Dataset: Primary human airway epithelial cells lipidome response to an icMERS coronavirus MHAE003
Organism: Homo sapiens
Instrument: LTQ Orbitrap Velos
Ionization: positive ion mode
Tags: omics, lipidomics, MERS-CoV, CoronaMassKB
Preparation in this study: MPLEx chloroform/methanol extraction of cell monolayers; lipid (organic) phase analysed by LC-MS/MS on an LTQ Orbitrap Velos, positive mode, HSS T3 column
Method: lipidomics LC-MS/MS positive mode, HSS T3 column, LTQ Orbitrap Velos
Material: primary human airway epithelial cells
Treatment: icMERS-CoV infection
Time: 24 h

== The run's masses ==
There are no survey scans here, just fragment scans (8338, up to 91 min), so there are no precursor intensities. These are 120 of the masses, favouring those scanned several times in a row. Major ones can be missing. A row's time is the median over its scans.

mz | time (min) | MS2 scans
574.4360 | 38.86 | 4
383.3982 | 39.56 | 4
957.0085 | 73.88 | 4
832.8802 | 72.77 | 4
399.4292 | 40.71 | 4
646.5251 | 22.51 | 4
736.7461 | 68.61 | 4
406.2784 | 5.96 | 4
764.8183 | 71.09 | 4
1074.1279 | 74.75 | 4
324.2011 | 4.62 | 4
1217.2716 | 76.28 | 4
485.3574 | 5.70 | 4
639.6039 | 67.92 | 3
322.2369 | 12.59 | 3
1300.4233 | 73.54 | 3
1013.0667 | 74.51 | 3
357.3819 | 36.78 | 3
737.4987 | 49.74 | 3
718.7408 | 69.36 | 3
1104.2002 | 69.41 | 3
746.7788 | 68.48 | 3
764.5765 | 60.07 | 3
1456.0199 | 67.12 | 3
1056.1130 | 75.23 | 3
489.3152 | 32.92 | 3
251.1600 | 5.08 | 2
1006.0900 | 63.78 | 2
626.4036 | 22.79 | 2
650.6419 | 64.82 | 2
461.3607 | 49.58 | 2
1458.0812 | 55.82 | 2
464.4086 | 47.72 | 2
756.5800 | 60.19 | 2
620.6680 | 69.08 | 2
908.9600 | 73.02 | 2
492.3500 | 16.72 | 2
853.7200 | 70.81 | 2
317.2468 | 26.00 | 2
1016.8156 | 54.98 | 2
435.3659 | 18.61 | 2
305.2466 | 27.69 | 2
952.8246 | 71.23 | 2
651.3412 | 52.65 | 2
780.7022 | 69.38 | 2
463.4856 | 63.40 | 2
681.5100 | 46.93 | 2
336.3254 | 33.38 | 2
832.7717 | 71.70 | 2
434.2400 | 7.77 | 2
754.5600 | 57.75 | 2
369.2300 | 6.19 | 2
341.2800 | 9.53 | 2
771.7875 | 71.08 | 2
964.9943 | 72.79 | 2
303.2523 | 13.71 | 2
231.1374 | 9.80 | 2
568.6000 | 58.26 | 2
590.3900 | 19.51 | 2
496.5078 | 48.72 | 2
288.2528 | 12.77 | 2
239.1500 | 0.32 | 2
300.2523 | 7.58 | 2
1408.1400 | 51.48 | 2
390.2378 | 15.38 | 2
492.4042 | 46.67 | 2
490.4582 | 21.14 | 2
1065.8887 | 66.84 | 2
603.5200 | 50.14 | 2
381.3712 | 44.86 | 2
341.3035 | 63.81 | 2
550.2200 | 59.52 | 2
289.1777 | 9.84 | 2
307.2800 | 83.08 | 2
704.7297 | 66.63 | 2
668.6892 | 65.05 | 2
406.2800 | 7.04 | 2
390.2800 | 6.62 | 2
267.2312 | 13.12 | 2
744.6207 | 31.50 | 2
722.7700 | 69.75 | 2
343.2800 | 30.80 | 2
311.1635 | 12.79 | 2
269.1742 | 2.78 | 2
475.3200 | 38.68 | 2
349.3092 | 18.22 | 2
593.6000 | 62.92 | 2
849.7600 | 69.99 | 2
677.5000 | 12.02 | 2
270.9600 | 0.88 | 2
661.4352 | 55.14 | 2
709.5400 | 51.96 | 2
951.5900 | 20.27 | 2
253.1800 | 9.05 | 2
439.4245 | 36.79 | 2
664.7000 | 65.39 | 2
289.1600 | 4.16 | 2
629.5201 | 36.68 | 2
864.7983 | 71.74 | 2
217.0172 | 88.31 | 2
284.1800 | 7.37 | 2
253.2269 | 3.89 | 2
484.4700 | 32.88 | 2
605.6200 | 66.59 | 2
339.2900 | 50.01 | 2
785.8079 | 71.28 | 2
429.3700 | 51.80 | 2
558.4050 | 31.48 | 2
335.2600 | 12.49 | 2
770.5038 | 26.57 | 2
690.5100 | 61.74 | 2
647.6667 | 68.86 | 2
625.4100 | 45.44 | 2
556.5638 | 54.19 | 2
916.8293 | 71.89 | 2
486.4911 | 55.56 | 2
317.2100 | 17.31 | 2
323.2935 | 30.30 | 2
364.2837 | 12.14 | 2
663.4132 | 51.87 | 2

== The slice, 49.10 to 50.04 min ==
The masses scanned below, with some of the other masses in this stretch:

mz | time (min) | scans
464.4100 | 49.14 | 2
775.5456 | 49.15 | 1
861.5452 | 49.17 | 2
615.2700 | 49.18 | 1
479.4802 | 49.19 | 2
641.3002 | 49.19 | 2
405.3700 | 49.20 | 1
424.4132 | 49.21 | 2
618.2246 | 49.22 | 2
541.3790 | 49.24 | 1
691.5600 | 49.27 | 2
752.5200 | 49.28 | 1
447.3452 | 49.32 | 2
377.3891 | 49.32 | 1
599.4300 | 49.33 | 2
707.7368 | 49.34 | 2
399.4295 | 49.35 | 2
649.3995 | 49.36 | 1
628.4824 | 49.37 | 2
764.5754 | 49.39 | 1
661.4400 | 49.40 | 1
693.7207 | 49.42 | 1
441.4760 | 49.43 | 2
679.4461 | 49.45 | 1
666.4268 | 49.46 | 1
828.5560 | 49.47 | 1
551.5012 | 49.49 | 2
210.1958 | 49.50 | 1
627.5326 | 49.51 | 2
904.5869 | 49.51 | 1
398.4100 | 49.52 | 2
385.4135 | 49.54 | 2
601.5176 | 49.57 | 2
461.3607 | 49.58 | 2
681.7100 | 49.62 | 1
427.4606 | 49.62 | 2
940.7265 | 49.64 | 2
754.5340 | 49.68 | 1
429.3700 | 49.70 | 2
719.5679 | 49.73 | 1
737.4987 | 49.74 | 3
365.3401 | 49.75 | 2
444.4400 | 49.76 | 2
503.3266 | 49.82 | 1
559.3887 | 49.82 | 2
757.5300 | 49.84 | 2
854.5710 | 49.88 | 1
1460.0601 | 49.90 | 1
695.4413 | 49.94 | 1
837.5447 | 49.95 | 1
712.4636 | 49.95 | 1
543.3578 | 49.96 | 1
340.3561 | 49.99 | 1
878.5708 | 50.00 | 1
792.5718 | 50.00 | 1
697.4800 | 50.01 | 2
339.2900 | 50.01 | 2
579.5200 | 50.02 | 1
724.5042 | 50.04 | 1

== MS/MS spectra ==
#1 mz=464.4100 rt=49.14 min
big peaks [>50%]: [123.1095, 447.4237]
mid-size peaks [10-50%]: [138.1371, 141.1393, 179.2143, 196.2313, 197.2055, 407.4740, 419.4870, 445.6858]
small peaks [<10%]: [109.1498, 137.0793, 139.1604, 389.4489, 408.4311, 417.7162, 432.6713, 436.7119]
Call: Ion formula C29H54NO3+; adduct and structure open. A better scan would help confirm this. Much of the strong signal is not assigned to this ion.

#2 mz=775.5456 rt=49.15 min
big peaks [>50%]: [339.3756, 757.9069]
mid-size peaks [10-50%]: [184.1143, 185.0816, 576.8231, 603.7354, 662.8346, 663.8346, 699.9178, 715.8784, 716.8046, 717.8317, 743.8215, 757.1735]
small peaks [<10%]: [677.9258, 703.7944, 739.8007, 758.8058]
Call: Tentative composition C42H80O10P+. A better scan would help confirm this. Much of the strong signal is not assigned to this ion.

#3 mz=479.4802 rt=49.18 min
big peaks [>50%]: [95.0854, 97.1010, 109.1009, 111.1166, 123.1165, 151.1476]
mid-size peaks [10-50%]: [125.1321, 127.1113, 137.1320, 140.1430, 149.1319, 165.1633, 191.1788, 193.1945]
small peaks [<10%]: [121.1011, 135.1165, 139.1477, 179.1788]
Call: Tentatively the lipid FA 32:1 (C32H62O2, [M+H]+). A better scan would help confirm this. Confidence 0.62.
Fragment ions:
95.0854 C7H11+
97.1010 C7H13+
109.1009 C8H13+
111.1166 C8H15+
121.1011 C9H13+
123.1165 C9H15+
125.1321 C9H17+
127.1113 C8H15O+
135.1165 C10H15+
137.1320 C10H17+
139.1477 C10H19+
149.1319 C11H17+
151.1476 C11H19+
165.1633 C12H21+
179.1788 C13H23+
191.1788 C14H23+
193.1945 C14H25+

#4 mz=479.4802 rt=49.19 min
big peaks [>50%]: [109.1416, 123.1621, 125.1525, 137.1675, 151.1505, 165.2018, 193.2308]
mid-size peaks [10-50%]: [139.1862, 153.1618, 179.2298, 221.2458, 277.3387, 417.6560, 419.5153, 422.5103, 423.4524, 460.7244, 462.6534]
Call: Tentative composition C32H63O2+. A better scan would help confirm this. Much of the strong signal is not assigned to this ion.

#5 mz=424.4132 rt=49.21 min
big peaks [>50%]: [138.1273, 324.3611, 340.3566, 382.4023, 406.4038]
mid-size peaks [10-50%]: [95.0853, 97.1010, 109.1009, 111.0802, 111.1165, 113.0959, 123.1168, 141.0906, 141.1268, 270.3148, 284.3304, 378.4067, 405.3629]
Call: Ion formula C27H54NO2+; adduct and structure open. Confidence 0.98.
Fragment ions:
95.0853 C7H11+
97.1010 C7H13+
109.1009 C8H13+
111.0802 C7H11O+
111.1165 C8H15+
113.0959 C7H13O+
123.1168 C9H15+
138.1273 C9H16N+
141.0906 C8H13O2+
141.1268 C9H17O+
270.3148 C18H40N+
284.3304 C19H42N+
324.3611 C22H46N+
340.3566 C22H46NO+ (C5H8O lost)
378.4067 C26H52N+ (CH2O2 lost)
382.4023 C25H52NO+ (C2H2O lost)
406.4038 C27H52NO+ (H2O lost)

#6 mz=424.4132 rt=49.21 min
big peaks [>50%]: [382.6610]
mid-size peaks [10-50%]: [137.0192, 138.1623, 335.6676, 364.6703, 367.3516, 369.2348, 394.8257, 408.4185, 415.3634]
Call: Ion formula C27H54NO2+; adduct and structure open. A better scan would help confirm this. Much of the strong signal is not assigned to this ion.

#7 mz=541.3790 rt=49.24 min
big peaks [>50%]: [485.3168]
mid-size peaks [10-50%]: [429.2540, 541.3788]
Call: Tentative composition C34H54O3P+. Confidence 0.52.
Fragment ions:
429.2540 C26H38O3P+
485.3168 C30H46O3P+ (C4H8 lost)
541.3788 C34H54O3P+ precursor

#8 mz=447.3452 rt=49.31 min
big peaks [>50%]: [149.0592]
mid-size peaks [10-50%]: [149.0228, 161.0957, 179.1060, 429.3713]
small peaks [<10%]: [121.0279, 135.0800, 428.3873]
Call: Tentative composition C28H47O4+. Confidence 0.84.
Fragment ions:
121.0279 C7H5O2+
149.0228 C8H5O3+
149.0592 C9H9O2+
161.0957 C11H13O+
179.1060 C11H15O2+

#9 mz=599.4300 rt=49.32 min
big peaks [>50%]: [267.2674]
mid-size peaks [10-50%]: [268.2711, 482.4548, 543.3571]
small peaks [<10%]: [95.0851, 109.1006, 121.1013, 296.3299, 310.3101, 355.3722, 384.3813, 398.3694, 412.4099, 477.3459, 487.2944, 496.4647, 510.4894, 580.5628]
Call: By mass alone: 109.1006 C8H13+, 95.0851 C7H11+. No formula scored well. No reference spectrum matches.

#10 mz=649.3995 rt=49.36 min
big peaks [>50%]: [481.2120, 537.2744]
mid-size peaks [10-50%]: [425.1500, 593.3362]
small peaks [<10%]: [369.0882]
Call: Neutral losses: C4H8 to 593.3362. Candidate ion formulas, none certain: C40H58O5P+, score 0.20. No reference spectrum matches.

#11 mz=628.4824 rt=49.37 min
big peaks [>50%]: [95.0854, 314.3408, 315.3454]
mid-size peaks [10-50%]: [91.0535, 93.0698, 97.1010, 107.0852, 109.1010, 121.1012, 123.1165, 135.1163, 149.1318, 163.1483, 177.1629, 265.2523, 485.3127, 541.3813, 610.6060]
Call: By mass alone: 163.1483 C12H19+, 149.1318 C11H17+, 135.1163 C10H15+, 123.1165 C9H15+, 121.1012 C9H13+, 109.1010 C8H13+, 107.0852 C8H11+, 97.1010 C7H13+, 95.0854 C7H11+, 93.0698 C7H9+, 91.0535 C7H7+. No formula scored well. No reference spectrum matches.

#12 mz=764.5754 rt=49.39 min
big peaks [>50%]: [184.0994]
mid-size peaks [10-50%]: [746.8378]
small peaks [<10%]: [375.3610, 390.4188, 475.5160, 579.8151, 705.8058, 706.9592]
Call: Tentative composition C41H83NO9P+. A better scan would help confirm this. Confidence 0.79.

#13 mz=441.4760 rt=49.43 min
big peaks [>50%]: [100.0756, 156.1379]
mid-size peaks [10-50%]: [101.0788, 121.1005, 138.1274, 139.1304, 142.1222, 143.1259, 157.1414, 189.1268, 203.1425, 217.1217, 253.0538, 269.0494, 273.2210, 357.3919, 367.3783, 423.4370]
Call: By mass alone: 138.1274 C9H16N+, 121.1005 C9H13+. Candidate ion formulas, none certain: C28H61N2O+, score 0.16. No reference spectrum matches.

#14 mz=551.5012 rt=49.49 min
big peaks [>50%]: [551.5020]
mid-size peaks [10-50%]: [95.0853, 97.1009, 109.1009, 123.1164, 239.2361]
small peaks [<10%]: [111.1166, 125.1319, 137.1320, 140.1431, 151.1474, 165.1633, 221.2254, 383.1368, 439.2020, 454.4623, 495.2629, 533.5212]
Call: Ion formula C35H67O4+; adduct and structure open. Confidence 1.00. Class: Glycerolipids.
Fragment ions:
95.0853 C7H11+
97.1009 C7H13+
109.1009 C8H13+
111.1166 C8H15+
123.1164 C9H15+
125.1319 C9H17+
137.1320 C10H17+
151.1474 C11H19+
165.1633 C12H21+
221.2254 C16H29+
239.2361 C16H31O+
551.5020 C35H67O4+ precursor

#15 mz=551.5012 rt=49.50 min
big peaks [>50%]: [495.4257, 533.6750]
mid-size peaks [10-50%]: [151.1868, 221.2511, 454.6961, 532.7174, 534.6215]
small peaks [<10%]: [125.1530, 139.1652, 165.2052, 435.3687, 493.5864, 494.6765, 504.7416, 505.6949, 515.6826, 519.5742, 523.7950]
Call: Ion formula C35H67O4+; adduct and structure open. A better scan would help confirm this.

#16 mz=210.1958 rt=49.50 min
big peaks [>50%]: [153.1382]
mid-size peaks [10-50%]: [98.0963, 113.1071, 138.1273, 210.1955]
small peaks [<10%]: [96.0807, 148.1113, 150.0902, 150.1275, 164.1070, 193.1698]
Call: Likely formula C12H23N3 ([M+H]+, ion C12H24N3+). Confidence 0.85.
Fragment ions:
98.0963 C6H12N+
113.1071 C6H13N2+ (C6H11N lost)
138.1273 C9H16N+ (C3H8N2 lost)
153.1382 C9H17N2+ (C3H7N lost)
193.1698 C12H21N2+ (NH3 lost)
210.1955 C12H24N3+ precursor

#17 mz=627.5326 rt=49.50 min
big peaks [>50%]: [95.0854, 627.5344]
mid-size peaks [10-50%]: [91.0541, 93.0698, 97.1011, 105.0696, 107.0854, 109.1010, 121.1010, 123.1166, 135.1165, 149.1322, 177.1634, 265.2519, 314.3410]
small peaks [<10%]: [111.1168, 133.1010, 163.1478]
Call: Likely formula C41H72O5 ([M+H-H2O]+, ion C41H71O4+). Confidence 0.99. Class: Glycerolipids.
Fragment ions:
91.0541 C7H7+
93.0698 C7H9+
95.0854 C7H11+
97.1011 C7H13+
105.0696 C8H9+
107.0854 C8H11+
109.1010 C8H13+
111.1168 C8H15+
121.1010 C9H13+
123.1166 C9H15+
133.1010 C10H13+
135.1165 C10H15+
149.1322 C11H17+
163.1478 C12H19+
177.1634 C13H21+
265.2519 C18H33O+
627.5344 C41H71O4+ precursor

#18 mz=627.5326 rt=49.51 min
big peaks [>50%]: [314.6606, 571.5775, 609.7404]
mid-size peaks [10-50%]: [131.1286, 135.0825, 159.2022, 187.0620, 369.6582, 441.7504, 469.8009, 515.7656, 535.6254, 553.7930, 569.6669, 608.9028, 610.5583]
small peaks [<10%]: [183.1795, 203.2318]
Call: Tentative composition C41H71O4+.

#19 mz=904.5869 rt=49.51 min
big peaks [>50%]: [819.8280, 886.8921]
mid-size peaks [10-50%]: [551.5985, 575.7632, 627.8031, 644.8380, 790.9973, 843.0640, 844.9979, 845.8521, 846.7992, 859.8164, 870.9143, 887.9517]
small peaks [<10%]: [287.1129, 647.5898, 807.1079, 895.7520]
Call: Tentative composition C47H87NO13P+. Much of the strong signal is not assigned to this ion.

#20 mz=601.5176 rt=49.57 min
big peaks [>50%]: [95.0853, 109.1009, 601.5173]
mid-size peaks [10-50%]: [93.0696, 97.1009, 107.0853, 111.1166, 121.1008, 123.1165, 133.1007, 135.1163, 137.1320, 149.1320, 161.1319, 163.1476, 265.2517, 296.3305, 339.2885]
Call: Likely formula C39H70O5 ([M+H-H2O]+, ion C39H69O4+). Confidence 0.82.
Fragment ions:
93.0696 C7H9+
95.0853 C7H11+
97.1009 C7H13+
107.0853 C8H11+
109.1009 C8H13+
111.1166 C8H15+
121.1008 C9H13+
123.1165 C9H15+
133.1007 C10H13+
135.1163 C10H15+
137.1320 C10H17+
149.1320 C11H17+
161.1319 C12H17+
163.1476 C12H19+
265.2517 C18H33O+
339.2885 C21H39O3+
601.5173 C39H69O4+ precursor

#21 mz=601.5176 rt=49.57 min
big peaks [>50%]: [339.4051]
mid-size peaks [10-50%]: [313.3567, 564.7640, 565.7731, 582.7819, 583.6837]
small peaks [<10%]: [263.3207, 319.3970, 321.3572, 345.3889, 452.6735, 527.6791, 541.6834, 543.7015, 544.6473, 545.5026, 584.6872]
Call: Tentative composition C39H69O4+. A better scan would help confirm this. Much of the strong signal is not assigned to this ion.

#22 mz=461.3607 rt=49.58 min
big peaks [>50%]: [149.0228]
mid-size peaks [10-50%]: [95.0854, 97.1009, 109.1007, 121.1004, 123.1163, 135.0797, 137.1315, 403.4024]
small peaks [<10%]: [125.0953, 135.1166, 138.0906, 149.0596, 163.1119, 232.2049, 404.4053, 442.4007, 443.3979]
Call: Tentative composition C29H49O4+. Confidence 0.68.
Fragment ions:
95.0854 C7H11+
97.1009 C7H13+
109.1007 C8H13+
121.1004 C9H13+
123.1163 C9H15+
125.0953 C8H13O+
135.0797 C9H11O+
135.1166 C10H15+
137.1315 C10H17+
149.0228 C8H5O3+
149.0596 C9H9O2+
163.1119 C11H15O+
Possible structures for C29H48O4 [M+H]+ (probability):
1-O-decyl 2-O-undecyl benzene-1,2-dicarboxylate, CCCCCCCCCCCOC(=O)c1ccccc1C(=O)OCCCCCCCCCC, p=7%
bis(1,2-diethyl-4-prop-2-enylcyclohexyl) propanedioate, C=CCC1CCC(CC)(OC(=O)CC(=O)OC2(CC)CCC(CC=C)CC2CC)C(CC)C1, p=3%
none of these, p=90%

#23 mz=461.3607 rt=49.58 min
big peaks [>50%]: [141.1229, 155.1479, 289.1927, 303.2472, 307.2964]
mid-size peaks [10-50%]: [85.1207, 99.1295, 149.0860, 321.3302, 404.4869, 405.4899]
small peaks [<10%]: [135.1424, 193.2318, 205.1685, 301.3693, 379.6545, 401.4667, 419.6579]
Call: Ion formula C29H49O4+; adduct and structure open. A better scan would help confirm this. Much of the strong signal is not assigned to this ion.

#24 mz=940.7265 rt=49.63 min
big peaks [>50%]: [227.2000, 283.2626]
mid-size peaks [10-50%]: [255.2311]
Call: [M+NH4]+ of C50H98O14; a weak lead is CCCCCCCCCCCCCCCC(=O)OCCOCCOCCOCCOCCOCCOCCOCCOCCOCCOCCOC(=O)CCCCCCCCCCC or something close to it. Confidence 0.63.
Fragment ions:
227.2000 C14H27O2+
255.2311 C16H31O2+
283.2626 C18H35O2+

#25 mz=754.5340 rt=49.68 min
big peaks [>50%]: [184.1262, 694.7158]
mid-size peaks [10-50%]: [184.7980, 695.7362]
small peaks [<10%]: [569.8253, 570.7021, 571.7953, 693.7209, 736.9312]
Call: Tentative composition C42H77NO8P+. Much of the strong signal is not assigned to this ion.

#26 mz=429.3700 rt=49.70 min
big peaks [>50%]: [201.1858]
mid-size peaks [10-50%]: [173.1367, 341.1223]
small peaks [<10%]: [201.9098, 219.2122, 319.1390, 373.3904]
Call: Tentative composition C29H49O2+. A better scan would help confirm this. Confidence 0.64.
Fragment ions:
201.1858 C12H25O2+

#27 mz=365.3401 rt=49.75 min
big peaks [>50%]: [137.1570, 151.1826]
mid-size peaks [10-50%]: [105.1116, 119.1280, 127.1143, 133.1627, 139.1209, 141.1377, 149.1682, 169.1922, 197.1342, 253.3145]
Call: Ion formula C24H45O2+; adduct and structure open. A better scan would help confirm this. Much of the strong signal is not assigned to this ion.

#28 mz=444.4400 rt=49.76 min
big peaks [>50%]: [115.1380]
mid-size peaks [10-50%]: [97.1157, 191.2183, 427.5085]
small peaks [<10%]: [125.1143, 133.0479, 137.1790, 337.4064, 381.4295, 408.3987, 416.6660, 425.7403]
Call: Tentative composition C27H58NO3+. A better scan would help confirm this. Much of the strong signal is not assigned to this ion.

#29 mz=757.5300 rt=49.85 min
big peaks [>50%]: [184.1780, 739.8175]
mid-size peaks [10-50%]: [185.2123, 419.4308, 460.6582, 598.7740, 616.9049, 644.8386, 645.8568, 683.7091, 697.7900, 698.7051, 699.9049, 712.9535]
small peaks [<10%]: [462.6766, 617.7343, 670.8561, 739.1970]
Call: Tentative composition C42H78O9P+. A better scan would help confirm this. Much of the strong signal is not assigned to this ion.

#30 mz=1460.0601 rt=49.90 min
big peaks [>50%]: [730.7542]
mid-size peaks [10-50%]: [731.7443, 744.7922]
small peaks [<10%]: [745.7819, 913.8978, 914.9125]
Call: Tentative composition C80H153N2O16P2+. Another ion of the same compound would help confirm this. Much of the strong signal is not assigned to this ion.

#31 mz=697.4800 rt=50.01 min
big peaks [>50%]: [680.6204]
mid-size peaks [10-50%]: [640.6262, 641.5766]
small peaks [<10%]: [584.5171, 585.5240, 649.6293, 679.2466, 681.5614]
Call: Tentative composition C37H71NaO8P+. Another ion of the same compound would help confirm this. Much of the strong signal is not assigned to this ion.

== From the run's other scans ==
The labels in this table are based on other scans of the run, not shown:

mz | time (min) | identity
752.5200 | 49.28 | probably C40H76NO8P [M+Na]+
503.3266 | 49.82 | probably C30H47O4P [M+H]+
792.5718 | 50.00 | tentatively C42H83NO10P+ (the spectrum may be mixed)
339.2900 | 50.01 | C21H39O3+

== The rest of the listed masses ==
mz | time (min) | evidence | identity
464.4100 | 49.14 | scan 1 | probably C29H54NO3+ (the spectrum may be mixed)
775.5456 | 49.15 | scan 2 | tentatively C42H80O10P+ (the spectrum may be mixed)
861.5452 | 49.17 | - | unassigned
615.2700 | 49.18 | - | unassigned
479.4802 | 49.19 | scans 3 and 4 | tentatively FA 32:1, C32H62O2 [M+H]+
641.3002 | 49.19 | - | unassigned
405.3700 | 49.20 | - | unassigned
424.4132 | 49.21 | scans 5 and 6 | C27H54NO2+
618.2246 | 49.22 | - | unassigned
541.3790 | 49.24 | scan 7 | tentatively C34H54O3P+
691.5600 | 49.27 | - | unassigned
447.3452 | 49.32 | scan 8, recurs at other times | tentatively C28H47O4+ (perhaps background, or a peak's tail)
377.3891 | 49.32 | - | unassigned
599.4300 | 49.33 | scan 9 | unassigned
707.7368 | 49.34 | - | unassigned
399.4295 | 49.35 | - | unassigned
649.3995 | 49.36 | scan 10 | unassigned
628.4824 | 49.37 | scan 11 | unassigned
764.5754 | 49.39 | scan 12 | tentatively C41H83NO9P+
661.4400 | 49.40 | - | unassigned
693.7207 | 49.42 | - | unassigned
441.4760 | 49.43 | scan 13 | unassigned
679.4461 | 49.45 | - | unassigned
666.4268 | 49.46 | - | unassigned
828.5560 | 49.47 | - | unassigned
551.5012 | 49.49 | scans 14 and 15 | C35H67O4+
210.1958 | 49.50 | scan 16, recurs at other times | probably C12H23N3 [M+H]+ (perhaps background, or a peak's tail)
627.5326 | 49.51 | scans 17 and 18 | probably C41H72O5 [M+H-H2O]+
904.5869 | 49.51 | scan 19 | tentatively C47H87NO13P+ (the spectrum may be mixed)
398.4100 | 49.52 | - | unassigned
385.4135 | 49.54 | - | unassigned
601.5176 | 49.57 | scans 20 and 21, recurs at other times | probably C39H70O5 [M+H-H2O]+ (perhaps background, or a peak's tail)
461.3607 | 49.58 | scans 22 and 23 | tentatively C29H49O4+
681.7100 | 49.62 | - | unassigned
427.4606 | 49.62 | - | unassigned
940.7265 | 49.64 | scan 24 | tentatively CCCCCCCCCCCCCCCC(=O)OCCOCCOCCOCCOCCOCCOCCOCCOCCOCCOCCOC(=O)CCCCCCCCCCC or an isomer, C50H98O14 [M+NH4]+, usually a lab contaminant
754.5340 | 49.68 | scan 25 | tentatively C42H77NO8P+ (the spectrum may be mixed)
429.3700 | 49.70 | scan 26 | tentatively C29H49O2+
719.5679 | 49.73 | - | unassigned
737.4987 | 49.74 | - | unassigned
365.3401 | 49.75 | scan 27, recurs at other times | probably C24H45O2+ (the spectrum may be mixed) (perhaps background, or a peak's tail)
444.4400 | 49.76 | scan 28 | tentatively C27H58NO3+ (the spectrum may be mixed)
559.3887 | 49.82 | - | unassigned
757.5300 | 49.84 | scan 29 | tentatively C42H78O9P+ (the spectrum may be mixed)
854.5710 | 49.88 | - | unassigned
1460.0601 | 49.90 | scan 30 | tentatively C80H153N2O16P2+ (the spectrum may be mixed)
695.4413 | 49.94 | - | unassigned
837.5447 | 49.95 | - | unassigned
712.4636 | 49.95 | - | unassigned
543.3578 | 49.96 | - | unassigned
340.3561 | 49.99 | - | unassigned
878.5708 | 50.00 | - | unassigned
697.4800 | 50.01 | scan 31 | tentatively C37H71NaO8P+ (the spectrum may be mixed)
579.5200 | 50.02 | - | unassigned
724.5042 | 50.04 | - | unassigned